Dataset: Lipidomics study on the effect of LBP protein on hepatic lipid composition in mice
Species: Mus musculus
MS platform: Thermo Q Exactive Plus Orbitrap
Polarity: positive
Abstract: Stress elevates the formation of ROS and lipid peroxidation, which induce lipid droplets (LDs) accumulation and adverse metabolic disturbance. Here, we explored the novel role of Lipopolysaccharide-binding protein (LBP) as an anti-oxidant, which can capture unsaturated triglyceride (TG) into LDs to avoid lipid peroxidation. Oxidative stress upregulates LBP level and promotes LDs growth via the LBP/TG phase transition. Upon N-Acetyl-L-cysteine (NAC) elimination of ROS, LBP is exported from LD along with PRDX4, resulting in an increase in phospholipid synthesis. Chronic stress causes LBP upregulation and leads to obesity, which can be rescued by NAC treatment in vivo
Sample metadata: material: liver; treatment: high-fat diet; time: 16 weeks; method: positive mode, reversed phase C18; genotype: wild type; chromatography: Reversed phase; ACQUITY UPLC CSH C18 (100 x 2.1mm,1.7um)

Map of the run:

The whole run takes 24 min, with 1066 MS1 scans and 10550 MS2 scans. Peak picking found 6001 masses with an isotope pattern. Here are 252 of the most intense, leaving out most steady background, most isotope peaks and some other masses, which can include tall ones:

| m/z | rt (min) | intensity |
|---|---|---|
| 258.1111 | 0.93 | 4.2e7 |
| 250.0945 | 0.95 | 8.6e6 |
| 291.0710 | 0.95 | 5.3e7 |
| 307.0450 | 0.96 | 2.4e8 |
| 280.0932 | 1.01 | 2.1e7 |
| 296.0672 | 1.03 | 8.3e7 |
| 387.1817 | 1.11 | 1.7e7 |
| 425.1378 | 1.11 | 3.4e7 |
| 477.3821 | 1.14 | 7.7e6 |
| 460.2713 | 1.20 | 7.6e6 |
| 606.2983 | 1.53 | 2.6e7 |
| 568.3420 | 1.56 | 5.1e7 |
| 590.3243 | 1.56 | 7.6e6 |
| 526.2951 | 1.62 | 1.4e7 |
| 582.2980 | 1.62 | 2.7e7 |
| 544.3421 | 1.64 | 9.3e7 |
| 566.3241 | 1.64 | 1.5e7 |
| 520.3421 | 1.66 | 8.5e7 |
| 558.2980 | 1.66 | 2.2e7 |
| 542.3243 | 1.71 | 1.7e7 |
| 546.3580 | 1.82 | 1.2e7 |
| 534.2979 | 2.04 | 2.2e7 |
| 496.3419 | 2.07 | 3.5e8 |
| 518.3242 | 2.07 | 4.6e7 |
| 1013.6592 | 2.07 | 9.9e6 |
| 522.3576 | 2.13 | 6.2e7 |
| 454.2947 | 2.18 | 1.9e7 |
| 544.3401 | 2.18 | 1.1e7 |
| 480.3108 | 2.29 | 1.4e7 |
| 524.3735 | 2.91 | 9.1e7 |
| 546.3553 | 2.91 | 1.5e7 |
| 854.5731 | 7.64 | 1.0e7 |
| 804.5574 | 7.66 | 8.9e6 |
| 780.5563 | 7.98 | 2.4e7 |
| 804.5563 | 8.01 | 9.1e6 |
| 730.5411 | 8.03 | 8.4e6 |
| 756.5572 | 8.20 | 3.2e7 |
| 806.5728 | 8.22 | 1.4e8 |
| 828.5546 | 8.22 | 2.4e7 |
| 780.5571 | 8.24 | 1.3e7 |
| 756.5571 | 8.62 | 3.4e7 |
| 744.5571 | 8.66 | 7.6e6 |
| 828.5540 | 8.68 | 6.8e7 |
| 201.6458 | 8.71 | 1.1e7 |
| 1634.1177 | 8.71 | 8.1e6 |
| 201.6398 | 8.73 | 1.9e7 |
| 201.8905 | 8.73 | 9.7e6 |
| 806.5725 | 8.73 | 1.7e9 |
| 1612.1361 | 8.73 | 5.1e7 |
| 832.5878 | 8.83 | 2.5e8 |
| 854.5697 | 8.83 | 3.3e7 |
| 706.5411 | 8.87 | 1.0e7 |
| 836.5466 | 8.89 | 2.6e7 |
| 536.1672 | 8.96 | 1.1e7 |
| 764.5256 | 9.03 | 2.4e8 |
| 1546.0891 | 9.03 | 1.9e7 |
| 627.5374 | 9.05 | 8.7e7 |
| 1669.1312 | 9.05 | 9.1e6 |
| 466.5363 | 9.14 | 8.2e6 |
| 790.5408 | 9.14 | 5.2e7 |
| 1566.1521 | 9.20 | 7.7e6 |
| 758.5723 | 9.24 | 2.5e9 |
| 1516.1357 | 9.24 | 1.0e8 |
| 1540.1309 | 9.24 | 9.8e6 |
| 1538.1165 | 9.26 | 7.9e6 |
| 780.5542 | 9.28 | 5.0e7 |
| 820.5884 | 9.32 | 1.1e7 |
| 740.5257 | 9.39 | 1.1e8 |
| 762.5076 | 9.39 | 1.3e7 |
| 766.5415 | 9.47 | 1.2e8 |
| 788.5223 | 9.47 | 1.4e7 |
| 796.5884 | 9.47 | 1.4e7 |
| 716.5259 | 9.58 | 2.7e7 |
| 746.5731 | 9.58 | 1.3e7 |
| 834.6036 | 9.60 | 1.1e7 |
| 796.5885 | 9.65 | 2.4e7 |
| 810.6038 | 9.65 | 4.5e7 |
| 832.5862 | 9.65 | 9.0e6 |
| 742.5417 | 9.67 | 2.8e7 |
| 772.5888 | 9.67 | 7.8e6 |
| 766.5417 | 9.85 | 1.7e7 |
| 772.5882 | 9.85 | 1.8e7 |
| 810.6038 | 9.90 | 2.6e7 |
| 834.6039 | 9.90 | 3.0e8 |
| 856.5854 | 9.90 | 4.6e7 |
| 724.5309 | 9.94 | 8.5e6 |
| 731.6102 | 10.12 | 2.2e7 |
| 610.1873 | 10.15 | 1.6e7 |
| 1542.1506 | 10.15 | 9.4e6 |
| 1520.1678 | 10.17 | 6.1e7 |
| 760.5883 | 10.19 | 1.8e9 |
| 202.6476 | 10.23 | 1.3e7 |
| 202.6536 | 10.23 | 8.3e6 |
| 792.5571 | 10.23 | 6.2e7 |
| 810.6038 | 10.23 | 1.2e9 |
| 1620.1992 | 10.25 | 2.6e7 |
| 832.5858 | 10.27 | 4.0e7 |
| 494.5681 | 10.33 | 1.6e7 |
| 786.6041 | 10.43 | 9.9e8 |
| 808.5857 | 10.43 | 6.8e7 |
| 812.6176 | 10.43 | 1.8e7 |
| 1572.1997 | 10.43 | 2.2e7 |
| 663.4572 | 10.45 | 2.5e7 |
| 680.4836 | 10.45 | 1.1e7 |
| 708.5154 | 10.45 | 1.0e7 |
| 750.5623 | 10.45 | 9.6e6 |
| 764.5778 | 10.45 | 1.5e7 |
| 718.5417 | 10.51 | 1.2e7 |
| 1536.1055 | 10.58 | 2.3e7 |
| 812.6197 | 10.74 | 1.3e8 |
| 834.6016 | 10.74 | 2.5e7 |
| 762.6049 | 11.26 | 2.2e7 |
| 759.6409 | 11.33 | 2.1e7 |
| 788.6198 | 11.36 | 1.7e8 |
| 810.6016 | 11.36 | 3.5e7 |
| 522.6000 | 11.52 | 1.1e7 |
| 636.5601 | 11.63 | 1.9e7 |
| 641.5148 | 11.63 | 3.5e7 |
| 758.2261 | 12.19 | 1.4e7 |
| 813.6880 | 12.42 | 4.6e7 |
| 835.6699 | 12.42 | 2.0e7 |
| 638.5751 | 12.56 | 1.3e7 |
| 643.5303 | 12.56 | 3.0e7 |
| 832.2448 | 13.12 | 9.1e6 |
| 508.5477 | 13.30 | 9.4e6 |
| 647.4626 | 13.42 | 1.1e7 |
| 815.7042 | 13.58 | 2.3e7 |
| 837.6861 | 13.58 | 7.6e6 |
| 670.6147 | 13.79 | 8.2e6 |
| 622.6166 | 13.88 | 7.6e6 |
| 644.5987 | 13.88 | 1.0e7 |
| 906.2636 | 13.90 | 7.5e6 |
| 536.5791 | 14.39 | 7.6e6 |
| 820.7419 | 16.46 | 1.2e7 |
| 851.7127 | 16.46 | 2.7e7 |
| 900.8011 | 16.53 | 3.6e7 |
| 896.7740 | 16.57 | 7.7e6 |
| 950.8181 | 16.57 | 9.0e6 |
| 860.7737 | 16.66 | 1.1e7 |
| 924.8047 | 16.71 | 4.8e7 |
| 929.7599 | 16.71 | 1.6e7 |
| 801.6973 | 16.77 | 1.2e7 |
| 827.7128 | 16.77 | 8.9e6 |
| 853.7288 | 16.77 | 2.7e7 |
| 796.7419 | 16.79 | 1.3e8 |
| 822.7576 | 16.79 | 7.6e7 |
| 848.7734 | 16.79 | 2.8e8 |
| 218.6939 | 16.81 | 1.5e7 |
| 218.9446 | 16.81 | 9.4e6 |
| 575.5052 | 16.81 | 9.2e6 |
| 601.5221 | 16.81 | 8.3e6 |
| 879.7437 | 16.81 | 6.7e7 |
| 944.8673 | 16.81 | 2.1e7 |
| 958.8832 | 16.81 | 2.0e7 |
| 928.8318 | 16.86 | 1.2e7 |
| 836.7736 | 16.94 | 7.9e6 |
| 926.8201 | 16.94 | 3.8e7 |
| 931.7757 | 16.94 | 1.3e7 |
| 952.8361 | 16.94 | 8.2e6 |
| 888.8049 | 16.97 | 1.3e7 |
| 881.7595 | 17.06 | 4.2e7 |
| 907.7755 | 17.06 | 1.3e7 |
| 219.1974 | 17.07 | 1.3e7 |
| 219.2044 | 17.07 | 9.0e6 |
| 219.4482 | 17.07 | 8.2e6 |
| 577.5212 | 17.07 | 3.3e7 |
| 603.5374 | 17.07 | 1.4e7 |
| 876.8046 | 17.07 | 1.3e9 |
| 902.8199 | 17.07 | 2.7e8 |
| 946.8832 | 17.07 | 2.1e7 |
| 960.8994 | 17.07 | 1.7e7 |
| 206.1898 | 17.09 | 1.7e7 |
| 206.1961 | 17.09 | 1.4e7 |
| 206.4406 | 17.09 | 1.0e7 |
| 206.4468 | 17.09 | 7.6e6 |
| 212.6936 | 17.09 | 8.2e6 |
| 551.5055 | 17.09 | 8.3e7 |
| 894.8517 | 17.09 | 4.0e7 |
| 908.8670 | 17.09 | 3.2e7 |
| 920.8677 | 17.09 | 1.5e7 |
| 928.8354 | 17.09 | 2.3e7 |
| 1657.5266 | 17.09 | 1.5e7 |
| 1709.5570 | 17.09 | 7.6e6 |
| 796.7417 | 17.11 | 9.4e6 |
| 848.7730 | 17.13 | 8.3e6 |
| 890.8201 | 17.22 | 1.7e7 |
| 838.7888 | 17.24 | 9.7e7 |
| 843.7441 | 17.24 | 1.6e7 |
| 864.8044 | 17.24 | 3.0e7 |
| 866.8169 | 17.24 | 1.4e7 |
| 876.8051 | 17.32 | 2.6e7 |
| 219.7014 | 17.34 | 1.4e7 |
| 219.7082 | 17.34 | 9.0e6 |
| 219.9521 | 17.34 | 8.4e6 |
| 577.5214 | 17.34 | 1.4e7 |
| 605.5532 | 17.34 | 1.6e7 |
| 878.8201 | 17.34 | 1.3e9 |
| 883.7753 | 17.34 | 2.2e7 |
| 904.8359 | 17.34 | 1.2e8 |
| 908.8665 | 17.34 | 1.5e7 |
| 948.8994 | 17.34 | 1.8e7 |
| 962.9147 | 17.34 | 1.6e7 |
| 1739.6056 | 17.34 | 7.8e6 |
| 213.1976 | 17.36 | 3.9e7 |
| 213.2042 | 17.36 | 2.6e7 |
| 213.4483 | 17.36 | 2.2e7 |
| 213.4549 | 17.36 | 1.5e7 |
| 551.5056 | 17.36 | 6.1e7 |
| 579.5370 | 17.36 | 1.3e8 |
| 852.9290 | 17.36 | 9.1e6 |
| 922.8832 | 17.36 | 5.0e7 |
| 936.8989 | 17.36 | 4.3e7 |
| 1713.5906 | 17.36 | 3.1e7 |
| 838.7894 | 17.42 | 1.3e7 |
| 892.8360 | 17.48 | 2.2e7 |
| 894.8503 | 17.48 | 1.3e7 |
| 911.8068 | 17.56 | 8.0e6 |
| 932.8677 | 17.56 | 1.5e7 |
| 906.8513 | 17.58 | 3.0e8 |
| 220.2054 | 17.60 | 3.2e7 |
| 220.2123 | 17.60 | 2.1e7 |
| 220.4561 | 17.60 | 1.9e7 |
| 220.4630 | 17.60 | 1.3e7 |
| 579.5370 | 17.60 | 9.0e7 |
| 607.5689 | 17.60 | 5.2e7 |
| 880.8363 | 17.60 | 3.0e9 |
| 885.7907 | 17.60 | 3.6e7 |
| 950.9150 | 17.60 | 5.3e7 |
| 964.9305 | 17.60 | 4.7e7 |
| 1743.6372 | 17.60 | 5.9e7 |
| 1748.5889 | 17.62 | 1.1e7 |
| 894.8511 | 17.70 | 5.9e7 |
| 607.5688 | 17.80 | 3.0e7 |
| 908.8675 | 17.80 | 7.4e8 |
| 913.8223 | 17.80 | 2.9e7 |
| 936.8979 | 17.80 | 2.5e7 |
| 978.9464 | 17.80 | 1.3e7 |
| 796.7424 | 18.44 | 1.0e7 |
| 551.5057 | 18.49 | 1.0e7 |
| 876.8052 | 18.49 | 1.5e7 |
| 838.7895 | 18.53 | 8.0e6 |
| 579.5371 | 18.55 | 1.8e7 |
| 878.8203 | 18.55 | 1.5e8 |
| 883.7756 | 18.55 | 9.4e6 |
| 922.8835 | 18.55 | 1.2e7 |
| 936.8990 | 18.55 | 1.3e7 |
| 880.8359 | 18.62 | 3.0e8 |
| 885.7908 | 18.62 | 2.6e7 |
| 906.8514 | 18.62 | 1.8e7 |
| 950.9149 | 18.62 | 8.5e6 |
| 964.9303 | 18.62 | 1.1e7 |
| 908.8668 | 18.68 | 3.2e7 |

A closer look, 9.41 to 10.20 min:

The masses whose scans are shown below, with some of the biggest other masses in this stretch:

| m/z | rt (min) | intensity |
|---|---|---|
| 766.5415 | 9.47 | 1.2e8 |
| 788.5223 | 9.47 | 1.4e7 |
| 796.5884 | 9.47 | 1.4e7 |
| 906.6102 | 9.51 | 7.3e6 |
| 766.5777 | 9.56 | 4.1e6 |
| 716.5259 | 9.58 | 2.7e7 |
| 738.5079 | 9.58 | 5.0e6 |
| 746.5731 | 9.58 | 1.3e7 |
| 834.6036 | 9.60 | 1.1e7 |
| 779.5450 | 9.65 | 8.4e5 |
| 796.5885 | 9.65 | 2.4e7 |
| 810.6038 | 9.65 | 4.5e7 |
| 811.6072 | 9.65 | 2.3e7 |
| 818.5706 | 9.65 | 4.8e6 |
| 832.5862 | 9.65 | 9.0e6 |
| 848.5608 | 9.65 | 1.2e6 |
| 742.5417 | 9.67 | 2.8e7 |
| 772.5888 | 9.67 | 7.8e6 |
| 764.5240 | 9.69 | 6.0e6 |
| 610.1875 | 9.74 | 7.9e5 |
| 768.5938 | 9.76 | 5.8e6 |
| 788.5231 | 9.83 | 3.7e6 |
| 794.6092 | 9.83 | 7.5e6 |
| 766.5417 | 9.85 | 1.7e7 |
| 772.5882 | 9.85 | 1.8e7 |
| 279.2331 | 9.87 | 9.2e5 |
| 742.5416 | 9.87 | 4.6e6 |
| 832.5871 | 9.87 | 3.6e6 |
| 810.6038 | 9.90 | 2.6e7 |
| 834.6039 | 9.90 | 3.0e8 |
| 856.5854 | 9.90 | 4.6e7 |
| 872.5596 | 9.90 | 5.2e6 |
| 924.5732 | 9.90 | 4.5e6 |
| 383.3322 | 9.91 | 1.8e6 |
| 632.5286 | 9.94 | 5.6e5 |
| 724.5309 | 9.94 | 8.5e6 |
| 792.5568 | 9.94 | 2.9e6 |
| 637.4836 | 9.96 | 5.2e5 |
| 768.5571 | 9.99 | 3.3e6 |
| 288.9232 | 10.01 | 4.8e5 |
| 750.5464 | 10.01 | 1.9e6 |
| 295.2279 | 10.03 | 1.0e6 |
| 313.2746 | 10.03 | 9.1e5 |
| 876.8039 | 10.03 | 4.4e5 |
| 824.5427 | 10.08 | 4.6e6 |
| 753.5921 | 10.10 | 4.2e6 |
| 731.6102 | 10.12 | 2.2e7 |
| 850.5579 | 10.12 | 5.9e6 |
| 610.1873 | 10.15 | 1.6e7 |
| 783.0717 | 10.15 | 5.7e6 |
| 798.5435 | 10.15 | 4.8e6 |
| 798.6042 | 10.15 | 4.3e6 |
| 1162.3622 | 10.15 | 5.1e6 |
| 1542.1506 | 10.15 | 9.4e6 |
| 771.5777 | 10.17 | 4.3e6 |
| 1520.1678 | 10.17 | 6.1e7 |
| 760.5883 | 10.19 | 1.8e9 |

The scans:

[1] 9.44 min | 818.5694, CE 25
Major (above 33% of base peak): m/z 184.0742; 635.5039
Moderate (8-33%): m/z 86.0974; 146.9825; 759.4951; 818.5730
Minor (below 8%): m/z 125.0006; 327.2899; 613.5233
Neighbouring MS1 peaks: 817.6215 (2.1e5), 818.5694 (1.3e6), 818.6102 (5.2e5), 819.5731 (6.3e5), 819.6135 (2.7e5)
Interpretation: Tentative composition C45H82NNaO8P+.
Annotated peaks:
818.5730 = precursor
146.9825 = C2H5NaO4P+
86.0974 = C5H12N+

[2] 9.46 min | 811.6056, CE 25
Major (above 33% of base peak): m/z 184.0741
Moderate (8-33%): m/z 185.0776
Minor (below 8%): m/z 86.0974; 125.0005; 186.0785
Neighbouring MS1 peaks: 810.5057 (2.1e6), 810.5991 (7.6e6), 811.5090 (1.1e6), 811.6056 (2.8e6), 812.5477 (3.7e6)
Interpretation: Probably PC 38:4, C46H84NO8P, as [M+H]+. The selected precursor is its M+1 isotope peak.

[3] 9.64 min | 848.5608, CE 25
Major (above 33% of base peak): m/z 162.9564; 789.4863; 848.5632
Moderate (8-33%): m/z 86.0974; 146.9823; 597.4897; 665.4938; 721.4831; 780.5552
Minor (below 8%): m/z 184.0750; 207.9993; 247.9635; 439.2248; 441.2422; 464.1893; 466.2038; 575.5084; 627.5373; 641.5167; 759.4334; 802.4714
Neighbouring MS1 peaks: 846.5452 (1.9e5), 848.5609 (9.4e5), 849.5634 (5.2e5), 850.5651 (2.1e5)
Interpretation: Probably PC 38:4, C46H84NO8P, as [M+K]+. Another ion of the same compound would help confirm this.
Annotated peaks:
848.5632 = precursor
789.4863 = C43H75KO8P+
627.5373 = C41H71O4+
575.5084 = C37H67O4+
439.2248 = C18H41KO7P+
162.9564 = C2H5KO4P+
86.0974 = C5H12N+

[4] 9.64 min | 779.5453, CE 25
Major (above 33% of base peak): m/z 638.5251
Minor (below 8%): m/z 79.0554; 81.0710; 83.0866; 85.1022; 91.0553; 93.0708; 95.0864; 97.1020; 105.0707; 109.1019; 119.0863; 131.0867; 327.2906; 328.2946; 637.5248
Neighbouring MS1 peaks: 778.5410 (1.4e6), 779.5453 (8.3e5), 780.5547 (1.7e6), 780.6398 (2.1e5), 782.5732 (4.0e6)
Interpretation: Tentative composition C44H77NO8P+. The selected precursor is its M+1 isotope peak.

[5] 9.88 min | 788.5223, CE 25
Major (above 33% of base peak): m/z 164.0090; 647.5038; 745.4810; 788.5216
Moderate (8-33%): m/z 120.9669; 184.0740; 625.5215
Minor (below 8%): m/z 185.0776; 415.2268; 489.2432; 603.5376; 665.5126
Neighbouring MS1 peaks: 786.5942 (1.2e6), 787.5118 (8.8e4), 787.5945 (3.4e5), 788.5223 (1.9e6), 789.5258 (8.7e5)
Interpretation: Tentative composition C43H76NNaO8P+.

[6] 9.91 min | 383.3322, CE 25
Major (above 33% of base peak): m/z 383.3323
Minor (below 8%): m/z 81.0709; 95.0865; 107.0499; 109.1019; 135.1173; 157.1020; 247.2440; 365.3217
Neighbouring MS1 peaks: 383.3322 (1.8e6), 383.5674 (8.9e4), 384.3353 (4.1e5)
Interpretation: Tentatively 3,5-cholestadien-7-one, CC(C)CCCC(C)C1CCC2C3C(=O)C=C4C=CCCC4(C)C3CCC12C (C27H42O, [M+H]+).
Structure candidates, most likely first:
3,5-cholestadien-7-one, CC(C)CCCC(C)C1CCC2C3C(=O)C=C4C=CCCC4(C)C3CCC12C as [M+H]+ 51%
CC(C)CCCC(C)C1CCC2C3=CC=C4CC(=O)CCC4(C)C3CCC21C as [M+H]+ 13%
7-Oxocholesterol, CC(C)CCCC(C)C1CCC2C3C(=O)C=C4CC(O)CCC4(C)C3CCC12C as [M+H-H2O]+ 4%
CC(C)CCCC(C)C1CCC2C3C(C=O)=C4C=CCCC4(C)C3CCC12C as [M+H]+ 4%
other 28%
Annotated peaks:
383.3323 = precursor
247.2440 = C18H31+
157.1020 = C12H13+
135.1173 = C10H15+
109.1019 = C8H13+
107.0499 = C7H7O+
95.0865 = C7H11+
81.0709 = C6H9+

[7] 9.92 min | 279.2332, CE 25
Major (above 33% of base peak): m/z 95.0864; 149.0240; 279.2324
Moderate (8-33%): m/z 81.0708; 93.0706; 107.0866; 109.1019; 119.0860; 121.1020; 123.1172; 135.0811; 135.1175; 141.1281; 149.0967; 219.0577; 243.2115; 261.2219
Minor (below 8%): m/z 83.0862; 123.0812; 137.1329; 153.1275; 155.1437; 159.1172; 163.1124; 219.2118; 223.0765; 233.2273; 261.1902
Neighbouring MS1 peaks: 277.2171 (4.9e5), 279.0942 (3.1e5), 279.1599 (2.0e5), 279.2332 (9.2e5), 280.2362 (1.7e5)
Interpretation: Ion formula C18H31O2+; adduct and structure open.
Annotated peaks:
279.2324 = precursor
233.2273 = C17H29+
219.2118 = C16H27+
163.1124 = C11H15O+
155.1437 = C10H19O+
149.0967 = C10H13O+
141.1281 = C9H17O+
137.1329 = C10H17+
135.1175 = C10H15+
135.0811 = C9H11O+
123.1172 = C9H15+
123.0812 = C8H11O+
121.1020 = C9H13+
119.0860 = C9H11+
109.1019 = C8H13+
107.0866 = C8H11+
95.0864 = C7H11+
93.0706 = C7H9+
83.0862 = C6H11+
81.0708 = C6H9+

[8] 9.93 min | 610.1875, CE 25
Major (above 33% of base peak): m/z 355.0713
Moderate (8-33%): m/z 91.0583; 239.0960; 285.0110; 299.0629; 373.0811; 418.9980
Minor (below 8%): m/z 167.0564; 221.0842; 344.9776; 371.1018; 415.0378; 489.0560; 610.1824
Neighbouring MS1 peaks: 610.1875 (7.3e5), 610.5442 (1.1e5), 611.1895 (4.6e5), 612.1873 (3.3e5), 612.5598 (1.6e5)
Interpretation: Reads as siloxane background ion.

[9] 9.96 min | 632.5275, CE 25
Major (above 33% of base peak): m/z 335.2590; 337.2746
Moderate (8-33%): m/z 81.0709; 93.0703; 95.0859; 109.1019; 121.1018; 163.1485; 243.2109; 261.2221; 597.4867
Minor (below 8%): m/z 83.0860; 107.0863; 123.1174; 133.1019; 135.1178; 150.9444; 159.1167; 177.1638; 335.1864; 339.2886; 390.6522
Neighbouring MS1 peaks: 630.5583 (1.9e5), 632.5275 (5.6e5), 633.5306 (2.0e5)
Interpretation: Ion formula C39H70NO5+; adduct and structure open. This scan alone may not settle the call.

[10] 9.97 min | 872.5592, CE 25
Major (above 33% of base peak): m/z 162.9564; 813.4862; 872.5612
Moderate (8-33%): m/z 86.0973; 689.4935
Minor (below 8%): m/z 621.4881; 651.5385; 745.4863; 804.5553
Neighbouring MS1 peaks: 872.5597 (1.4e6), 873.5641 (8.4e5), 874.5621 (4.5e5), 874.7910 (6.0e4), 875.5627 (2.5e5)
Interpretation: Ion formula C48H84KNO8P+; adduct and structure open. Another ion of the same compound would help confirm this.

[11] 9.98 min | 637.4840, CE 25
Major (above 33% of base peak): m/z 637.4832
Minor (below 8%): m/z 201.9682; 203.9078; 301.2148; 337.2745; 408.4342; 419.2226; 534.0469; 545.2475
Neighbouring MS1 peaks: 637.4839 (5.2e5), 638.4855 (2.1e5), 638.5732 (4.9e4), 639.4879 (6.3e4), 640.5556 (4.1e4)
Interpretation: Tentative composition C39H66NaO5+. This scan alone may not settle the call.

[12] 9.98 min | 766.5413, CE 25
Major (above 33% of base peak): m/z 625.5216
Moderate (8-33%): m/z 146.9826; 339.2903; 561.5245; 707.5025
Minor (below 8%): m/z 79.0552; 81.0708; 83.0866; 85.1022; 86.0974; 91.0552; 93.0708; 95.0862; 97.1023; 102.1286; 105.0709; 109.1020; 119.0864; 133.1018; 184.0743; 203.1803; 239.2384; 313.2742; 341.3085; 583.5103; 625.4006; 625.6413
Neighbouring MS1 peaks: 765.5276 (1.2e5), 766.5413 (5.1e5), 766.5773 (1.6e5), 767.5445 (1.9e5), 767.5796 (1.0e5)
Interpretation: Ion formula C43H77NO8P+; adduct and structure open.

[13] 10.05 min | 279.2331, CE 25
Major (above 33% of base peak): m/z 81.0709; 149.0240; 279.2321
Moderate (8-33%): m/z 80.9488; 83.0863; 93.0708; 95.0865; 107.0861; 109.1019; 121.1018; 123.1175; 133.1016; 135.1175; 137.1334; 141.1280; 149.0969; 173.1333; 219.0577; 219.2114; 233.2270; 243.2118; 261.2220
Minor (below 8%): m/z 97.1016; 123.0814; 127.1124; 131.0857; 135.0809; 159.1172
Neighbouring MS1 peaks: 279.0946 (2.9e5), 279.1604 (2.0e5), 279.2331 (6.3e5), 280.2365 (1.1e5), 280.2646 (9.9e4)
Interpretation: Ion formula C18H31O2+; adduct and structure open. Class: Fatty Acyls. The spectrum may be mixed.
Annotated peaks:
279.2321 = precursor
243.2118 = C18H27+
149.0969 = C10H13O+
141.1280 = C9H17O+
137.1334 = C10H17+
135.1175 = C10H15+
135.0809 = C9H11O+
133.1016 = C10H13+
131.0857 = C10H11+
127.1124 = C8H15O+
123.1175 = C9H15+
123.0814 = C8H11O+
121.1018 = C9H13+
109.1019 = C8H13+
107.0861 = C8H11+
97.1016 = C7H13+
95.0865 = C7H11+
93.0708 = C7H9+
83.0863 = C6H11+
81.0709 = C6H9+

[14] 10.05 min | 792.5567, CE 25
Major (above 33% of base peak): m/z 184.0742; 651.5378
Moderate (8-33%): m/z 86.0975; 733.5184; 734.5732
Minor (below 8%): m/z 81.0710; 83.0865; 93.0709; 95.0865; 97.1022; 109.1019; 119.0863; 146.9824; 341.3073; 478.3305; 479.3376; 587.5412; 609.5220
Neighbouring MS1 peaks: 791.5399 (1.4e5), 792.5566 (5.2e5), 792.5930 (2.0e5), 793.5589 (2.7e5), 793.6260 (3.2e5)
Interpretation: Ion formula C45H79NO8P+; adduct and structure open. This scan alone may not settle the call.
Annotated peaks:
184.0742 = C5H15NO4P+
95.0865 = C7H11+
86.0975 = C5H12N+
81.0710 = C6H9+

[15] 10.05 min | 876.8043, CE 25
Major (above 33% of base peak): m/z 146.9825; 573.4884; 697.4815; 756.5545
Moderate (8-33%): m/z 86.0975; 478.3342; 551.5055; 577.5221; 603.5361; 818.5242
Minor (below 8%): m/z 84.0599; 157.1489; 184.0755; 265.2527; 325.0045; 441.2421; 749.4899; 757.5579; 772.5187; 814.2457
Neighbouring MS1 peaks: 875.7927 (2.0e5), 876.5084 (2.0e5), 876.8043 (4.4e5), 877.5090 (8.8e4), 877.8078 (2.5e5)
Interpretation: Ion formula C55H106NO6+; adduct and structure open. Some main peaks are unassigned, so the spectrum may be mixed.

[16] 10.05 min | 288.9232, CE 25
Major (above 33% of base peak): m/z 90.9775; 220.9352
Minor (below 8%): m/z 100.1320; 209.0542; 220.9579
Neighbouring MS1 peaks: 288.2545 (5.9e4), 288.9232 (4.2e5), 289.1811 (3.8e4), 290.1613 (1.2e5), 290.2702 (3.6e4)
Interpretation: Reads as inorganic or metal-containing ion.

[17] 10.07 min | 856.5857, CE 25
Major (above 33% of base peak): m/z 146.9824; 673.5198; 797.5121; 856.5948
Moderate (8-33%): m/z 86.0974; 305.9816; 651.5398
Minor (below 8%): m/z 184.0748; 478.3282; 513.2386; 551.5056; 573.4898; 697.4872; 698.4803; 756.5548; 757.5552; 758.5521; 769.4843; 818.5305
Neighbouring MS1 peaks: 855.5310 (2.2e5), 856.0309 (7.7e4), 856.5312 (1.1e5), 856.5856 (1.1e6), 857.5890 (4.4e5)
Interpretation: Elutes with scan 10, and the two masses fit one molecule, C48H84NO8P, as [M+K]+ there and [M+Na]+ here. A weak lead: PC 40:6, C48H84NO8P, [M+Na]+.
Annotated peaks:
856.5948 = precursor
769.4843 = C43H71NaO8P+
757.5552 = C44H79NaO6P+
756.5548 = C40H80NNaO8P+
697.4872 = C39H70O8P+
573.4898 = C35H66NaO4+
146.9824 = C2H5NaO4P+
86.0974 = C5H12N+

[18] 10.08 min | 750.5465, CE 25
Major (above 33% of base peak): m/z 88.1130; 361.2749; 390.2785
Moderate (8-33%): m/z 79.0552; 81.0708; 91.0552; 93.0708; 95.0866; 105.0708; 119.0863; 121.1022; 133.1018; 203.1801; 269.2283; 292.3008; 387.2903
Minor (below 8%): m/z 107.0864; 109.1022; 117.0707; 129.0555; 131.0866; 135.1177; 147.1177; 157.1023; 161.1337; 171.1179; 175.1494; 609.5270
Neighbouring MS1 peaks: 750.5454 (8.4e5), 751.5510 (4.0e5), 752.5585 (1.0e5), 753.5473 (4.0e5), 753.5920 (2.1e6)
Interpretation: Ion formula C43H77NO7P+; adduct and structure open.
Annotated peaks:
390.2785 = C20H41NO4P+
269.2283 = C20H29+
203.1801 = C15H23+
175.1494 = C13H19+
171.1179 = C13H15+
161.1337 = C12H17+
157.1023 = C12H13+
147.1177 = C11H15+
135.1177 = C10H15+
133.1018 = C10H13+
131.0866 = C10H11+
129.0555 = C6H9O3+
121.1022 = C9H13+
119.0863 = C9H11+
117.0707 = C9H9+
109.1022 = C8H13+
107.0864 = C8H11+
105.0708 = C8H9+
95.0866 = C7H11+
93.0708 = C7H9+
91.0552 = C7H7+
88.1130 = C5H14N+
81.0708 = C6H9+
79.0552 = C6H7+

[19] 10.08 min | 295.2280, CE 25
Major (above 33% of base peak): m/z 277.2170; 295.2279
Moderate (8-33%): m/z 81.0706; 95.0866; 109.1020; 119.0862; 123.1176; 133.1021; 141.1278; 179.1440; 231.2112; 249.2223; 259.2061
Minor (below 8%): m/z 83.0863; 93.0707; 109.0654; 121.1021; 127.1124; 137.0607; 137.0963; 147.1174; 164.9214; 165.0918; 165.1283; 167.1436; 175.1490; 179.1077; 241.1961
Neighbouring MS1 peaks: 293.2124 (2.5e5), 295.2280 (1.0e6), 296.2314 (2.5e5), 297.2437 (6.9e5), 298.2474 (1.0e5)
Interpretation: C18H31O3+; most likely C18H30O3 as [M+H]+. No structure assigned.

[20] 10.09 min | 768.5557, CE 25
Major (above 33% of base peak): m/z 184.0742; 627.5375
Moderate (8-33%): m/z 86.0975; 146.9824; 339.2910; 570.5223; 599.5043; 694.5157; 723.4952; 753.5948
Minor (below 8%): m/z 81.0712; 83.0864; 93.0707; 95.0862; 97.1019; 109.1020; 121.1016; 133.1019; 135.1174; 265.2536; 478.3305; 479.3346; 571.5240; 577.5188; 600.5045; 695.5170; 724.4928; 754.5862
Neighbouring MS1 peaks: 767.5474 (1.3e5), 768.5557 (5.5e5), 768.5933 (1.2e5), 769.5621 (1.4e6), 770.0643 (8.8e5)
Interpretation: Neutral losses: C2H8NO4P to 627.5375. By mass alone: 121.1016 C9H13+, 95.0862 C7H11+, 86.0975 C5H12N+, 81.0712 C6H9+. No formula scored well. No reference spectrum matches.

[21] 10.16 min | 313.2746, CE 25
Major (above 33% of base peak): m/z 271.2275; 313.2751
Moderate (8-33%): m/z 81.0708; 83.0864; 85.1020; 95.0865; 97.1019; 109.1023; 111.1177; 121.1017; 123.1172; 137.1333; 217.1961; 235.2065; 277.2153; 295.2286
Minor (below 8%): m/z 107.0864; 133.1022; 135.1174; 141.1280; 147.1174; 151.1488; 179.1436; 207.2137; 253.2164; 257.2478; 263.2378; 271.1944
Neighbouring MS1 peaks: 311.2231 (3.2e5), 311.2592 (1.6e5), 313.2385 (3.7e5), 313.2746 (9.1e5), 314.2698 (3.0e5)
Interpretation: Ion formula C19H37O3+; adduct and structure open.
Annotated peaks:
313.2751 = precursor
217.1961 = C16H25+
151.1488 = C11H19+
147.1174 = C11H15+
141.1280 = C9H17O+
137.1333 = C10H17+
135.1174 = C10H15+
133.1022 = C10H13+
123.1172 = C9H15+
121.1017 = C9H13+
111.1177 = C8H15+
109.1023 = C8H13+
107.0864 = C8H11+
97.1019 = C7H13+
95.0865 = C7H11+
85.1020 = C6H13+
83.0864 = C6H11+
81.0708 = C6H9+

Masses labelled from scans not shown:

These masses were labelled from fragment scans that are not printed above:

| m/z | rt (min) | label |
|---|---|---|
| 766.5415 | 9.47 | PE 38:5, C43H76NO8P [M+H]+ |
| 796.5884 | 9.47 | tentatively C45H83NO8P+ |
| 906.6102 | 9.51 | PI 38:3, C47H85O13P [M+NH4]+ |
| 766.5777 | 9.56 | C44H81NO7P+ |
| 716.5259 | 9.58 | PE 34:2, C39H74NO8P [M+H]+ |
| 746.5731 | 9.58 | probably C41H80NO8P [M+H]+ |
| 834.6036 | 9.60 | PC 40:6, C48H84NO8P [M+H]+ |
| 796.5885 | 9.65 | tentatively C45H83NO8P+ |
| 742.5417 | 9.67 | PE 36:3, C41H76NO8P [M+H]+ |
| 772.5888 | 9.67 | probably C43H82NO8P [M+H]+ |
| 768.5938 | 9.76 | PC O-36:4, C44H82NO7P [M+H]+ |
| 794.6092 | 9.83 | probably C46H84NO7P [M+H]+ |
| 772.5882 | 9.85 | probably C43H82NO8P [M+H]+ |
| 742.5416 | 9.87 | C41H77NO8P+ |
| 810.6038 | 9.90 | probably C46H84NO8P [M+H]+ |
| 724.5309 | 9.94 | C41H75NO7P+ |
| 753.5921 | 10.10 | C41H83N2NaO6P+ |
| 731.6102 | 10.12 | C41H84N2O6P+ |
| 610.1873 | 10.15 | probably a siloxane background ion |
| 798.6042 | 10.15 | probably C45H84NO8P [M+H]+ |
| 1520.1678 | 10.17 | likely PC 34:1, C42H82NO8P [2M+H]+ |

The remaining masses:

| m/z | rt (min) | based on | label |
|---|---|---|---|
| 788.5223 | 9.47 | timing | probably [M+Na]+ of the molecule that gives 766.5415 (PE 38:5) |
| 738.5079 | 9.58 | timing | probably [M+Na]+ of the molecule that gives 716.5259 (PE 34:2) |
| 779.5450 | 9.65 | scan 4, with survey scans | probably an isotope peak of 778.5417 |
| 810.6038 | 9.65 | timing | probably [M+H]+ of the molecule that gives 848.5608 (likely PC 38:4) |
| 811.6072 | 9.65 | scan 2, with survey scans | probably an isotope peak of 810.6038 |
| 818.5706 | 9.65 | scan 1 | tentatively C45H82NNaO8P+ |
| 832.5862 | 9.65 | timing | probably [M+Na]+ of the molecule that gives 848.5608 (likely PC 38:4) |
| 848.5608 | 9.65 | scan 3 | likely PC 38:4, C46H84NO8P [M+K]+ |
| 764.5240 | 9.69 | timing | probably [M+Na]+ of the molecule that gives 742.5417 (PE 36:3) |
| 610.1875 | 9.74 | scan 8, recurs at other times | probably a siloxane background ion (perhaps background, or a peak's tail) |
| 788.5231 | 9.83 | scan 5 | tentatively C43H76NNaO8P+ |
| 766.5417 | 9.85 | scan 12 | probably C43H77NO8P+ |
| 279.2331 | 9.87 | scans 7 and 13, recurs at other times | C18H31O2+ (perhaps background, or a peak's tail) |
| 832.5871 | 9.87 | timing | probably [M+Na]+ of the molecule that gives 810.6038 (C46H84NO8P) |
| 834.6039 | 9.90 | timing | probably [M+H]+ of the molecule that gives 856.5854 (tentatively PC 40:6) |
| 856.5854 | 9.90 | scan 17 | tentatively PC 40:6, C48H84NO8P [M+Na]+ |
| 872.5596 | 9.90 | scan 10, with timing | probably [M+K]+ of the molecule that gives 856.5854 (tentatively PC 40:6) |
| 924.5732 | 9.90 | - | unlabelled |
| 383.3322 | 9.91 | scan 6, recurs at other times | tentatively 3,5-cholestadien-7-one, C27H42O [M+H]+ (perhaps background, or a peak's tail) |
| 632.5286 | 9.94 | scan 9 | probably C39H70NO5+ |
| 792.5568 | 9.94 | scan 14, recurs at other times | probably C45H79NO8P+ (perhaps background, or a peak's tail) |
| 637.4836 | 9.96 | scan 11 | tentatively C39H66NaO5+ |
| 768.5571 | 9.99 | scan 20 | unlabelled |
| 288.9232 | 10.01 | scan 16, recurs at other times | probably an inorganic or metal-containing ion (perhaps background, or a peak's tail) |
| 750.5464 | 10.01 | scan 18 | C43H77NO7P+ |
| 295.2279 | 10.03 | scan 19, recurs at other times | probably C18H30O3 [M+H]+ (perhaps background, or a peak's tail) |
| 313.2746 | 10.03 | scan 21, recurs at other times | C19H37O3+ (perhaps background, or a peak's tail) |
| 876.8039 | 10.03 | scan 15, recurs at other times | probably C55H106NO6+ (the spectrum may be mixed) (perhaps background, or a peak's tail) |
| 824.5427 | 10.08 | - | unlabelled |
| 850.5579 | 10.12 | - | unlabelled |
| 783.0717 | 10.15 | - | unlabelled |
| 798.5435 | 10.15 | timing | probably [M+K]+ of the molecule that gives 1520.1678 (likely PC 34:1) |
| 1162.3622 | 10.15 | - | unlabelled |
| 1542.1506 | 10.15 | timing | probably [2M+Na]+ of the molecule that gives 1520.1678 (likely PC 34:1) |
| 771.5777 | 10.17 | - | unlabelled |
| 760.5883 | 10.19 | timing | probably [M+H]+ of the molecule that gives 1520.1678 (likely PC 34:1) |

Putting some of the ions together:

- At 9.47 min, 2 masses probably come from one molecule, PE 38:5 (C43H76NO8P): 766.5415 [M+H]+ and 788.5223 [M+Na]+.
- At 9.58 min, 2 masses probably come from one molecule, PE 34:2 (C39H74NO8P): 716.5259 [M+H]+ and 738.5079 [M+Na]+.
- At 9.65 min, 3 masses probably come from one molecule, likely PC 38:4 (C46H84NO8P): 848.5608 [M+K]+, 810.6038 [M+H]+ and 832.5862 [M+Na]+.
- At 9.67 min, 2 masses probably come from one molecule, PE 36:3 (C41H76NO8P): 742.5417 [M+H]+ and 764.5240 [M+Na]+.
- At 9.90 min, 3 masses probably come from one molecule, tentatively PC 40:6 (C48H84NO8P): 856.5854 [M+Na]+, 834.6039 [M+H]+ and 872.5596 [M+K]+.
- At 9.90 min, 2 masses probably come from one molecule, C46H84NO8P: 810.6038 [M+H]+ and 832.5871 [M+Na]+.
- At 10.17 min, 4 masses probably come from one molecule, likely PC 34:1 (C42H82NO8P): 1520.1678 [2M+H]+, 760.5883 [M+H]+, 798.5435 [M+K]+ and 1542.1506 [2M+Na]+.